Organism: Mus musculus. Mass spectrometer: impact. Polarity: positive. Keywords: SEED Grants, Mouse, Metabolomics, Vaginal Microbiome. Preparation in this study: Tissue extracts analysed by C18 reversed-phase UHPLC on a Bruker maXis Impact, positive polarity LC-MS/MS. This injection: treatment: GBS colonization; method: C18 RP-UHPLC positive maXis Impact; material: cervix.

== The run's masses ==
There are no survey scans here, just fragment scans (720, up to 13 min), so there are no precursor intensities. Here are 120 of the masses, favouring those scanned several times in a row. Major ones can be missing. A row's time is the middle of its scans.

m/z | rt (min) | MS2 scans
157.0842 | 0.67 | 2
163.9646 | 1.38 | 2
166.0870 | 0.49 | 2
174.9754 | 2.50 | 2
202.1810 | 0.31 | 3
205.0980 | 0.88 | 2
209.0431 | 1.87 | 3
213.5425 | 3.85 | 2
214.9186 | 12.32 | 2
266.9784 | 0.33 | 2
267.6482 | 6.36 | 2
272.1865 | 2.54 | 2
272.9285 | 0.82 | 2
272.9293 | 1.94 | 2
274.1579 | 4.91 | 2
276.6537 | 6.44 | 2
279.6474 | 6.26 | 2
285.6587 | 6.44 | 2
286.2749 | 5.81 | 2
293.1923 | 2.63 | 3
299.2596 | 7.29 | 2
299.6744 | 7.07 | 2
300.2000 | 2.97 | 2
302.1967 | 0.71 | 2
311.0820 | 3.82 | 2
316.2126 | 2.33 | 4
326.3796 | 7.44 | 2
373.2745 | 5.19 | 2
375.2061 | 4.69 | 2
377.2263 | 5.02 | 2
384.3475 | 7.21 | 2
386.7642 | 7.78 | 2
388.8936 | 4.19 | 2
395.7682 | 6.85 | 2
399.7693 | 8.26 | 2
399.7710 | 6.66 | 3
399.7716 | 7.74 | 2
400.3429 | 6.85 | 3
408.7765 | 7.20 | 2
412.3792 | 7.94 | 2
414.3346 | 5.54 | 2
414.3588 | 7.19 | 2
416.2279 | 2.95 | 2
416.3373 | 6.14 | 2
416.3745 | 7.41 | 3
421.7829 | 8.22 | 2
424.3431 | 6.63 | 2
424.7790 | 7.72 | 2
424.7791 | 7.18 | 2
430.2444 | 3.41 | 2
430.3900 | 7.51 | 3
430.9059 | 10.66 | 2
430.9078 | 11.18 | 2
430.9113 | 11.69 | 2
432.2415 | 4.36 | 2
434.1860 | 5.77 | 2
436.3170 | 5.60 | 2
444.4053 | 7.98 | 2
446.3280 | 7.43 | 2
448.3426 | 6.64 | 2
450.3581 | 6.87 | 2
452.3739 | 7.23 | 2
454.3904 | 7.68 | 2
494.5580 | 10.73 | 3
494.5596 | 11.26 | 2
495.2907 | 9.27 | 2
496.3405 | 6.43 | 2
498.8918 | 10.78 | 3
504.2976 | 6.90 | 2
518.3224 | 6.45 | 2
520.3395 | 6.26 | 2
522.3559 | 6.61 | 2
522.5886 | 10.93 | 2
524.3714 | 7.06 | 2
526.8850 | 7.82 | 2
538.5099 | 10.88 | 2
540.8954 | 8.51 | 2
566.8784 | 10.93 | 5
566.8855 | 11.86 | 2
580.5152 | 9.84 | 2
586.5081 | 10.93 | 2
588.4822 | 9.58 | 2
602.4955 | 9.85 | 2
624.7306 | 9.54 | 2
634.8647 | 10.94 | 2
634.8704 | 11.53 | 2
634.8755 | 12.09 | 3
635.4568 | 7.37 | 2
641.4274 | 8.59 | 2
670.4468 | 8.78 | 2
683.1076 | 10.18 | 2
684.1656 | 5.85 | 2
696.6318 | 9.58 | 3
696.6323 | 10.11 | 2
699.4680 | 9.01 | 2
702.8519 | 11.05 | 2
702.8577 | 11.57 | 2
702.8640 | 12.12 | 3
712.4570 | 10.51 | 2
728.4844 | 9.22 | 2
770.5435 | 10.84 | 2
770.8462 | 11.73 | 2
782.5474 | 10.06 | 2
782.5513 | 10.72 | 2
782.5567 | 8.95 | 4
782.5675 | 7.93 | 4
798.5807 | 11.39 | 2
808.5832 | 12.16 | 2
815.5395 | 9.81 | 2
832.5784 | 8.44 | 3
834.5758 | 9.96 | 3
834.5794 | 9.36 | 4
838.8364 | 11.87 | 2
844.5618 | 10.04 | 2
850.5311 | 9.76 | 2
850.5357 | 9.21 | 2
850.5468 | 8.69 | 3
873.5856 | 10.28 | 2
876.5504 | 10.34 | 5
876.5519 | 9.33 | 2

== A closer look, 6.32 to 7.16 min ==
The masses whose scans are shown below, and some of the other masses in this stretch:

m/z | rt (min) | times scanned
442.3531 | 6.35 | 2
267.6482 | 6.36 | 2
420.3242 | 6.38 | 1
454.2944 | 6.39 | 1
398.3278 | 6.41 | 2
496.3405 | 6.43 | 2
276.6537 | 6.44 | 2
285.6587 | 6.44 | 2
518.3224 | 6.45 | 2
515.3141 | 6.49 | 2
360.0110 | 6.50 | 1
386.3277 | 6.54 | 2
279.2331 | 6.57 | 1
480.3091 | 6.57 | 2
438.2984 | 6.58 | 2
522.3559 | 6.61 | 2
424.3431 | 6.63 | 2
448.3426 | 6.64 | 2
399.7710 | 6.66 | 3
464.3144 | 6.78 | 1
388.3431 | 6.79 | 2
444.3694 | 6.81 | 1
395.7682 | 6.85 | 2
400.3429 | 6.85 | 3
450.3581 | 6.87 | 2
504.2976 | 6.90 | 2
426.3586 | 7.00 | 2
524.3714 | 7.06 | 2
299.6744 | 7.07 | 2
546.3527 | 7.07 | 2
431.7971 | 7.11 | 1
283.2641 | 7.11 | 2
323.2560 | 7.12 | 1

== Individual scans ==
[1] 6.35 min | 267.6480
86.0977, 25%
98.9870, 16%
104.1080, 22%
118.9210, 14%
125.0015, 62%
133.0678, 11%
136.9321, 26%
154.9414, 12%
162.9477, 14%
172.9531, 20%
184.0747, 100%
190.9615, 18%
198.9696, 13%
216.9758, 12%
Likely inorganic or metal-containing ion. A better scan would help confirm this.

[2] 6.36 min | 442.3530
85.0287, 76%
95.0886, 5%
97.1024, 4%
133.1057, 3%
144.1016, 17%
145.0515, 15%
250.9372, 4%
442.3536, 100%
Fragments: 144.1016 C7H14NO2+, 97.1024 C7H13+, 85.0287 C4H5O2+. acylcarnitine; CAR 18:1;O; C25H47NO5; [M+H]+. Only the carbons, unsaturation and extra oxygens of the chain are known.

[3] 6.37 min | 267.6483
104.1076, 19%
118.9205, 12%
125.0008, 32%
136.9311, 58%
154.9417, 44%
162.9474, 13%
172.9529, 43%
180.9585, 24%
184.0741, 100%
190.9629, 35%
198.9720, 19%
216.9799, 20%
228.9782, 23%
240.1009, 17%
Likely inorganic or metal-containing ion. A better scan would help confirm this.

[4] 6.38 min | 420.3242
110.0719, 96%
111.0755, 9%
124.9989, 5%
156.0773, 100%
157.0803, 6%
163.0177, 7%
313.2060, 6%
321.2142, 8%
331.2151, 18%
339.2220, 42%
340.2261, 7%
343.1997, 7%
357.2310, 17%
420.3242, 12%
Assigned ions: 156.0773 C6H10N3O2+, 124.9989 C4HN2O3+, 110.0719 C5H8N3+. A weak lead: FA 18:1 amide of histidine, C24H41N3O3, [M+H]+.

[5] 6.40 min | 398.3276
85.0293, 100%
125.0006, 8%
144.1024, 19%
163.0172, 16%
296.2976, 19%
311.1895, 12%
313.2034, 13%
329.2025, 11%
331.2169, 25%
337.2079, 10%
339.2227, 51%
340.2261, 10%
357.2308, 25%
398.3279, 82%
Peaks explained: 144.1024 C7H14NO2+, 85.0293 C4H5O2+. Ion formula C23H44NO4+; adduct and structure open.

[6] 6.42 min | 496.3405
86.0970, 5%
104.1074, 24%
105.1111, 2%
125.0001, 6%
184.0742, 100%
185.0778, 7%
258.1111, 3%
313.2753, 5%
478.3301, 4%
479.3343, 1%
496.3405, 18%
Assigned product ions: 184.0742 C5H15NO4P+, 104.1074 C5H14NO+. Lipid: LPC 16:0 (C24H50NO7P, [M+H]+). The spectrum gives chain length, not branching or attachment site.

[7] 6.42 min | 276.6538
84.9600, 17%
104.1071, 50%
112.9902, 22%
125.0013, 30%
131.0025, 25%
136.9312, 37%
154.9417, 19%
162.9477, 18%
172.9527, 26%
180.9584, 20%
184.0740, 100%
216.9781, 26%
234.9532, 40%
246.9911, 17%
No formula scored well. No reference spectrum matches.

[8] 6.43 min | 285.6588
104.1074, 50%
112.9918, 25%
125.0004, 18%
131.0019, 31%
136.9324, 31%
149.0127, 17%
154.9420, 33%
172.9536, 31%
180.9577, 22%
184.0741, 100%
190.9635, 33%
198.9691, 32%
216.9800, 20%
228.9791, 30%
Likely inorganic or metal-containing ion. A better scan would help confirm this.

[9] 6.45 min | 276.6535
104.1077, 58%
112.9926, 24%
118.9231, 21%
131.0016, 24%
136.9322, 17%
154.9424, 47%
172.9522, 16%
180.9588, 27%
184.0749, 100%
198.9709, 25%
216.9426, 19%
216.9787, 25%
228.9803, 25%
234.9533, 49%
Likely inorganic or metal-containing ion. A better scan would help confirm this.

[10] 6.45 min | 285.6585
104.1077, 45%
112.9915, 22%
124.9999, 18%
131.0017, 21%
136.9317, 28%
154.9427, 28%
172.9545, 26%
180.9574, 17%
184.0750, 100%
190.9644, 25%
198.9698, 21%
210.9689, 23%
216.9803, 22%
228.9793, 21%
Likely inorganic or metal-containing ion. A better scan would help confirm this.

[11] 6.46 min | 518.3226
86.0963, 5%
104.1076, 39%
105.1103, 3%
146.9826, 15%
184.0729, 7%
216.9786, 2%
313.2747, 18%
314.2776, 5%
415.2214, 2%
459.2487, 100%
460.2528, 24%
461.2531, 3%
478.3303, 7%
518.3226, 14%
Elutes with scan 6, and the two masses fit one molecule, C24H50NO7P, as [M+H]+ there and [M+Na]+ here. The precursor loses C3H9N (trimethylamine) to 459.2487. Marker ions: 104.1076 choline. Tentative: LPC 16:0 (C24H50NO7P, [M+Na]+). Belongs to lysophosphatidylcholine.

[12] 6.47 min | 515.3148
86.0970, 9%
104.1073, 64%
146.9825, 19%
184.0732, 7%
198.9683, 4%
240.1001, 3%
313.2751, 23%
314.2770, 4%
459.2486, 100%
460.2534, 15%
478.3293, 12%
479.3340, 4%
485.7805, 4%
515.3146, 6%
By mass alone: 104.1073 C5H14NO+, 86.0970 C5H12N+. Often a marker: 104.1073 (choline); isomers are possible. No formula scored well. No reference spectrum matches.

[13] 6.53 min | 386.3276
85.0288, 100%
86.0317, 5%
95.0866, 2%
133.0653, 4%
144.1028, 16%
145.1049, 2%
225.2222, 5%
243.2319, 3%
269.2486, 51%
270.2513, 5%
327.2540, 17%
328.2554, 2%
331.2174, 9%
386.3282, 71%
Fragment formulas: 269.2486 C17H33O2+, 85.0288 C4H5O2+. Lipid: CAR 15:0 (C22H43NO4, [M+H]+).

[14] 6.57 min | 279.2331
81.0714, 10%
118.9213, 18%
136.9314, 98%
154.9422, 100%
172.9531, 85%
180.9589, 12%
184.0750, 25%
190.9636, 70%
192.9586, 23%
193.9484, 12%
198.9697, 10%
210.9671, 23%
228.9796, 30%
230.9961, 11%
Likely inorganic or metal-containing ion.

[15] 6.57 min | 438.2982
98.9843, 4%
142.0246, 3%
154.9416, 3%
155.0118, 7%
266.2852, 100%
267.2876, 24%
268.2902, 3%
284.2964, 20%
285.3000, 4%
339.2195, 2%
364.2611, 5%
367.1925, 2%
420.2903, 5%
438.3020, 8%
Peaks explained: 284.2964 C18H38NO+, 266.2852 C18H36N+. Level 3: C21H44NO6P | [M+H]+ | LPE O-16:1 or isomer. Belongs to ether lysophosphatidylethanolamine.

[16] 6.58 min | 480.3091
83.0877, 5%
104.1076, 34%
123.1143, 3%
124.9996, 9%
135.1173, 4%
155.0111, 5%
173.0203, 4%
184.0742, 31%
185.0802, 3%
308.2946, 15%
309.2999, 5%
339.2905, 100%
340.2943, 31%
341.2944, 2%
Fragments: 339.2905 C21H39O3+, 104.1076 C5H14NO+. Ion formula C23H47NO7P+; adduct and structure open. Likely class: Glycerophospholipids.

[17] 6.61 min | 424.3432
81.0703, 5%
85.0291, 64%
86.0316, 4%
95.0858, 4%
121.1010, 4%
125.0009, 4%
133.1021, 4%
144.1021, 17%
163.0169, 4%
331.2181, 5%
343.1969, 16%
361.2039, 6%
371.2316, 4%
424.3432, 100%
acylcarnitine; CAR 18:2; C25H45NO4; [M+H]+.

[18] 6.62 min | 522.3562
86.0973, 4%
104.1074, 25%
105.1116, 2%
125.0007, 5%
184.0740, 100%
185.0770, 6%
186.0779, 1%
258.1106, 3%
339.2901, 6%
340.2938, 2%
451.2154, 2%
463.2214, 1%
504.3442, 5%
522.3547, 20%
Assigned product ions: 184.0740 C5H15NO4P+, 104.1074 C5H14NO+. LPC 18:1, C26H52NO7P, [M+H]+; lysophosphatidylcholine by its class-specific fragments.

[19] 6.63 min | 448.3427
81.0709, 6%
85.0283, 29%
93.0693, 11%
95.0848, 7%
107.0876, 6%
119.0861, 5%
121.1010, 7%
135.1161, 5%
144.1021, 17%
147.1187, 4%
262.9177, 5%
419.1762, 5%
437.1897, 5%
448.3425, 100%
Fragment formulas: 144.1021 C7H14NO2+, 93.0693 C7H9+, 85.0283 C4H5O2+. Ion formula C27H46NO4+; adduct and structure open. Likely class: Fatty Acyls.

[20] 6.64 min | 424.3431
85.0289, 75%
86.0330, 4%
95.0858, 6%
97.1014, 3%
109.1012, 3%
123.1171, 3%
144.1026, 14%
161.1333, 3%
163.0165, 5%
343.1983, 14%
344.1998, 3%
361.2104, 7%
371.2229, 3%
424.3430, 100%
Peaks explained: 161.1333 C12H17+, 144.1026 C7H14NO2+, 109.1012 C8H13+, 97.1014 C7H13+, 95.0858 C7H11+, 85.0289 C4H5O2+. Ion formula C25H46NO4+; adduct and structure open. Likely class: Fatty Acyls.

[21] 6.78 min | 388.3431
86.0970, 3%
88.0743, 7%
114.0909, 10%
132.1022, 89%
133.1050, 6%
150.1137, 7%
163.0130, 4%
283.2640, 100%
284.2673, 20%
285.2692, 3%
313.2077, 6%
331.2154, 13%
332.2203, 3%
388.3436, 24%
Fragments: 283.2640 C18H35O2+, 150.1137 C6H16NO3+, 132.1022 C6H14NO2+, 114.0909 C6H12NO+. [M+H]+ of C22H45NO4; probably 2-[bis(2-hydroxyethyl)amino]ethyl hexadecanoate, CCCCCCCCCCCCCCCC(=O)OCCN(CCO)CCO or a near isomer. Likely class: Fatty Acyls.

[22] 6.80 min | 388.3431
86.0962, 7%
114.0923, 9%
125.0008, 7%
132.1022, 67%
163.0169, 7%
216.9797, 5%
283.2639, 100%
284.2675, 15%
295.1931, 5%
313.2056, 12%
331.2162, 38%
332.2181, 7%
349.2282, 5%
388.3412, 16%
Ion C22H46NO4+, likely [M+H]+ of C22H45NO4; structure open. Likely class: Fatty Acyls. A better scan would help confirm this.
Candidates for C22H45NO4 [M+H]+, with the chance of each: 2-[bis(2-hydroxyethyl)amino]ethyl hexadecanoate, CCCCCCCCCCCCCCCC(=O)OCCN(CCO)CCO (39%); not listed (61%)

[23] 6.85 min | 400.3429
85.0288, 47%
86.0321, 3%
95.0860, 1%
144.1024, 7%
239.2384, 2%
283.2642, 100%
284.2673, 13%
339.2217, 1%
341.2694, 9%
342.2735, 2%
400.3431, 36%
Fragments: 341.2694 C20H37O4+, 283.2642 C18H35O2+, 144.1024 C7H14NO2+, 85.0288 C4H5O2+. Fragments are those of a acylcarnitine. Mass fits CAR 16:0, C23H45NO4, as [M+H]+.

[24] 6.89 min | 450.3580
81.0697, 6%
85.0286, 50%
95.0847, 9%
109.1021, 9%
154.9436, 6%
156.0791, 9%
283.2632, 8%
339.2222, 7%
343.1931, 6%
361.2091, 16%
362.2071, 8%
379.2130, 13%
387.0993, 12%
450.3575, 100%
Fragments: 283.2632 C18H35O2+, 109.1021 C8H13+, 95.0847 C7H11+, 85.0286 C4H5O2+. Ion formula C27H48NO4+; adduct and structure open.

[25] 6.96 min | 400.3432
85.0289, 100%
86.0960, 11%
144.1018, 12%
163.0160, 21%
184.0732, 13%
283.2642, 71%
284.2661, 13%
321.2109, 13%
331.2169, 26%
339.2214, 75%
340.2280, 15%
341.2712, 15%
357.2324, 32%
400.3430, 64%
Assigned product ions: 341.2712 C20H37O4+, 283.2642 C18H35O2+, 85.0289 C4H5O2+. [M+H]+ of CAR 16:0, C23H45NO4 (rule-based lipid annotation).

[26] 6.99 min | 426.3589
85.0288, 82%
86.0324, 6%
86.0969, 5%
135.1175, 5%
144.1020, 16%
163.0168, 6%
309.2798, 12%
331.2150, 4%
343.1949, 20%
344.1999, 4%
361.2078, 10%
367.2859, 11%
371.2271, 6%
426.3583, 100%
Fragment formulas: 144.1020 C7H14NO2+, 85.0288 C4H5O2+. Lipid: CAR 18:1 (C25H47NO4, [M+H]+).

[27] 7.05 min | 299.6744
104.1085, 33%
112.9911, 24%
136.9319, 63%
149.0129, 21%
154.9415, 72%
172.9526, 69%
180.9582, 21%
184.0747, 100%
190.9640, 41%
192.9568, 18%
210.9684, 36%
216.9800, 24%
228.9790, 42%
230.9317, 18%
No formula scored well. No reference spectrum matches.

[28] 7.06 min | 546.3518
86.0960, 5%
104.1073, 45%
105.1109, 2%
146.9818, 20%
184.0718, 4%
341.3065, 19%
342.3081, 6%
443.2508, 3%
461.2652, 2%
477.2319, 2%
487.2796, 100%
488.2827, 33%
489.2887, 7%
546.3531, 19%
Assigned ions: 487.2796 C23H45NaO7P+, 104.1073 C5H14NO+. LPC 18:0, C26H54NO7P, [M+Na]+ (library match). Belongs to lysophosphatidylcholine.

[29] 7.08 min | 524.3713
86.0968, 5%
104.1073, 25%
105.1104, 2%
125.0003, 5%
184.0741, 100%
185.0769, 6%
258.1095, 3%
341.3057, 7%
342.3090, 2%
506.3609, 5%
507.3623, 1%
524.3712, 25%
Elutes with scan 28, and the two masses fit one molecule, C26H54NO7P, as [M+Na]+ there and [M+H]+ here. Assigned ions: 341.3057 C21H41O3+, 184.0741 C5H15NO4P+, 104.1073 C5H14NO+. Level 3: LPC 18:0 | C26H54NO7P | [M+H]+.

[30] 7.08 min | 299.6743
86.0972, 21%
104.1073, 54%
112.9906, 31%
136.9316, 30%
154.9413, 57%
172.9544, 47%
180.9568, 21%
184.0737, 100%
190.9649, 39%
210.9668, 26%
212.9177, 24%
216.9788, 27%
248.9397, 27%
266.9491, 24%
By mass alone: 86.0972 C5H12N+. No formula scored well. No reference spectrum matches.

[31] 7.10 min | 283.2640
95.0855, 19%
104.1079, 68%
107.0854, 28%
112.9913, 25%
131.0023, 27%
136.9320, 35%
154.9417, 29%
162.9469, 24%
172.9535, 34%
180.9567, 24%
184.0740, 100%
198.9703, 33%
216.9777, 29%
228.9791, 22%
By mass alone: 95.0855 C7H11+. No formula scored well. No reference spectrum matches.

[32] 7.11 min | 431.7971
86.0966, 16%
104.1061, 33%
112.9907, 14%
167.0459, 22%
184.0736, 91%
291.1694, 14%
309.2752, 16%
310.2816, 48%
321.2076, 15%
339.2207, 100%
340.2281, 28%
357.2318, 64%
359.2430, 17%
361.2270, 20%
By mass alone: 104.1061 C5H14NO+, 86.0966 C5H12N+. Often a marker: 104.1061 (choline); isomers are possible. No formula scored well. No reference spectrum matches.

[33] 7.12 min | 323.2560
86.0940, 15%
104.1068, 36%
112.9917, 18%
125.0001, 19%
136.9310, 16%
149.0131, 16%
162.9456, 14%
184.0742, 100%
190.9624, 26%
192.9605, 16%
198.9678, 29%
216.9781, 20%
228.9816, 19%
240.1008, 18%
By mass alone: 104.1068 C5H14NO+. Often a marker: 104.1068 (choline); isomers are possible. No formula scored well. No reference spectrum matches.

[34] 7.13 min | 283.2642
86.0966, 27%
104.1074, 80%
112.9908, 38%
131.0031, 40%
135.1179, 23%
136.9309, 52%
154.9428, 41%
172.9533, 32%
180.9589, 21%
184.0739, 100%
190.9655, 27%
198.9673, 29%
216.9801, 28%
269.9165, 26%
No formula scored well. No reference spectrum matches.

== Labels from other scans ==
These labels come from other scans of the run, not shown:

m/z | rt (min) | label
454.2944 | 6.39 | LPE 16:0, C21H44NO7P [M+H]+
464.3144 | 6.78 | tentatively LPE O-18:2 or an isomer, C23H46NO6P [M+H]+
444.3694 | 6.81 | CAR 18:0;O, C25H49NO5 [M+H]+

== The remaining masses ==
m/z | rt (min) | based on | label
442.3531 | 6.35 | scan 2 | CAR 18:1;O, C25H47NO5 [M+H]+
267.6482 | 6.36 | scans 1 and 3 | probably an inorganic or metal-containing ion
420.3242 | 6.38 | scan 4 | tentatively FA 18:1 amide of histidine, C24H41N3O3 [M+H]+
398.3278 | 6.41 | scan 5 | probably C23H44NO4+
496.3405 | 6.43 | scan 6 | LPC 16:0, C24H50NO7P [M+H]+
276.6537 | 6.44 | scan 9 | probably an inorganic or metal-containing ion
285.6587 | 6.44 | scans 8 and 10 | probably an inorganic or metal-containing ion
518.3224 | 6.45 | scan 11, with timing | probably [M+Na]+ of the molecule that gives 496.3405 (LPC 16:0)
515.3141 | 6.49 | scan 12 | unknown
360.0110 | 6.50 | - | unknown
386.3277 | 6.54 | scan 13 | CAR 15:0, C22H43NO4 [M+H]+
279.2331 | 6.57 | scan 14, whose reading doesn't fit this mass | unknown
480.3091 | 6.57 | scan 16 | C23H47NO7P+
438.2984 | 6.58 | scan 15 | tentatively LPE O-16:1 or an isomer, C21H44NO6P [M+H]+
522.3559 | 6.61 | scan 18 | LPC 18:1, C26H52NO7P [M+H]+
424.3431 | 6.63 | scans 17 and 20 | CAR 18:2, C25H45NO4 [M+H]+
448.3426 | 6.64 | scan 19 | C27H46NO4+
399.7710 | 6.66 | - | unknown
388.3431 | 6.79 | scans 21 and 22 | likely 2-[bis(2-hydroxyethyl)amino]ethyl hexadecanoate or an isomer, C22H45NO4 [M+H]+, usually a lab contaminant
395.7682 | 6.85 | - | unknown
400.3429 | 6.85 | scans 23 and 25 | CAR 16:0, C23H45NO4 [M+H]+
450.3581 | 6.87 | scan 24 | C27H48NO4+
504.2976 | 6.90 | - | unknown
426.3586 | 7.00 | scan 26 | CAR 18:1, C25H47NO4 [M+H]+
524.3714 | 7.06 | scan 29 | LPC 18:0, C26H54NO7P [M+H]+
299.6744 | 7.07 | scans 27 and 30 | unknown
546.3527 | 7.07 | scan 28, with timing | probably [M+Na]+ of the molecule that gives 524.3714 (LPC 18:0)
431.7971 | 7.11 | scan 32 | unknown
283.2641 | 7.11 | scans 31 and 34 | unknown
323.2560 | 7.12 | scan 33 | unknown

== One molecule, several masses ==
- At 6.43 min, 2 masses probably come from one molecule, LPC 16:0 (C24H50NO7P): 496.3405 [M+H]+ and 518.3224 [M+Na]+.
- At 7.06 min, 2 masses probably come from one molecule, LPC 18:0 (C26H54NO7P): 524.3714 [M+H]+ and 546.3527 [M+Na]+.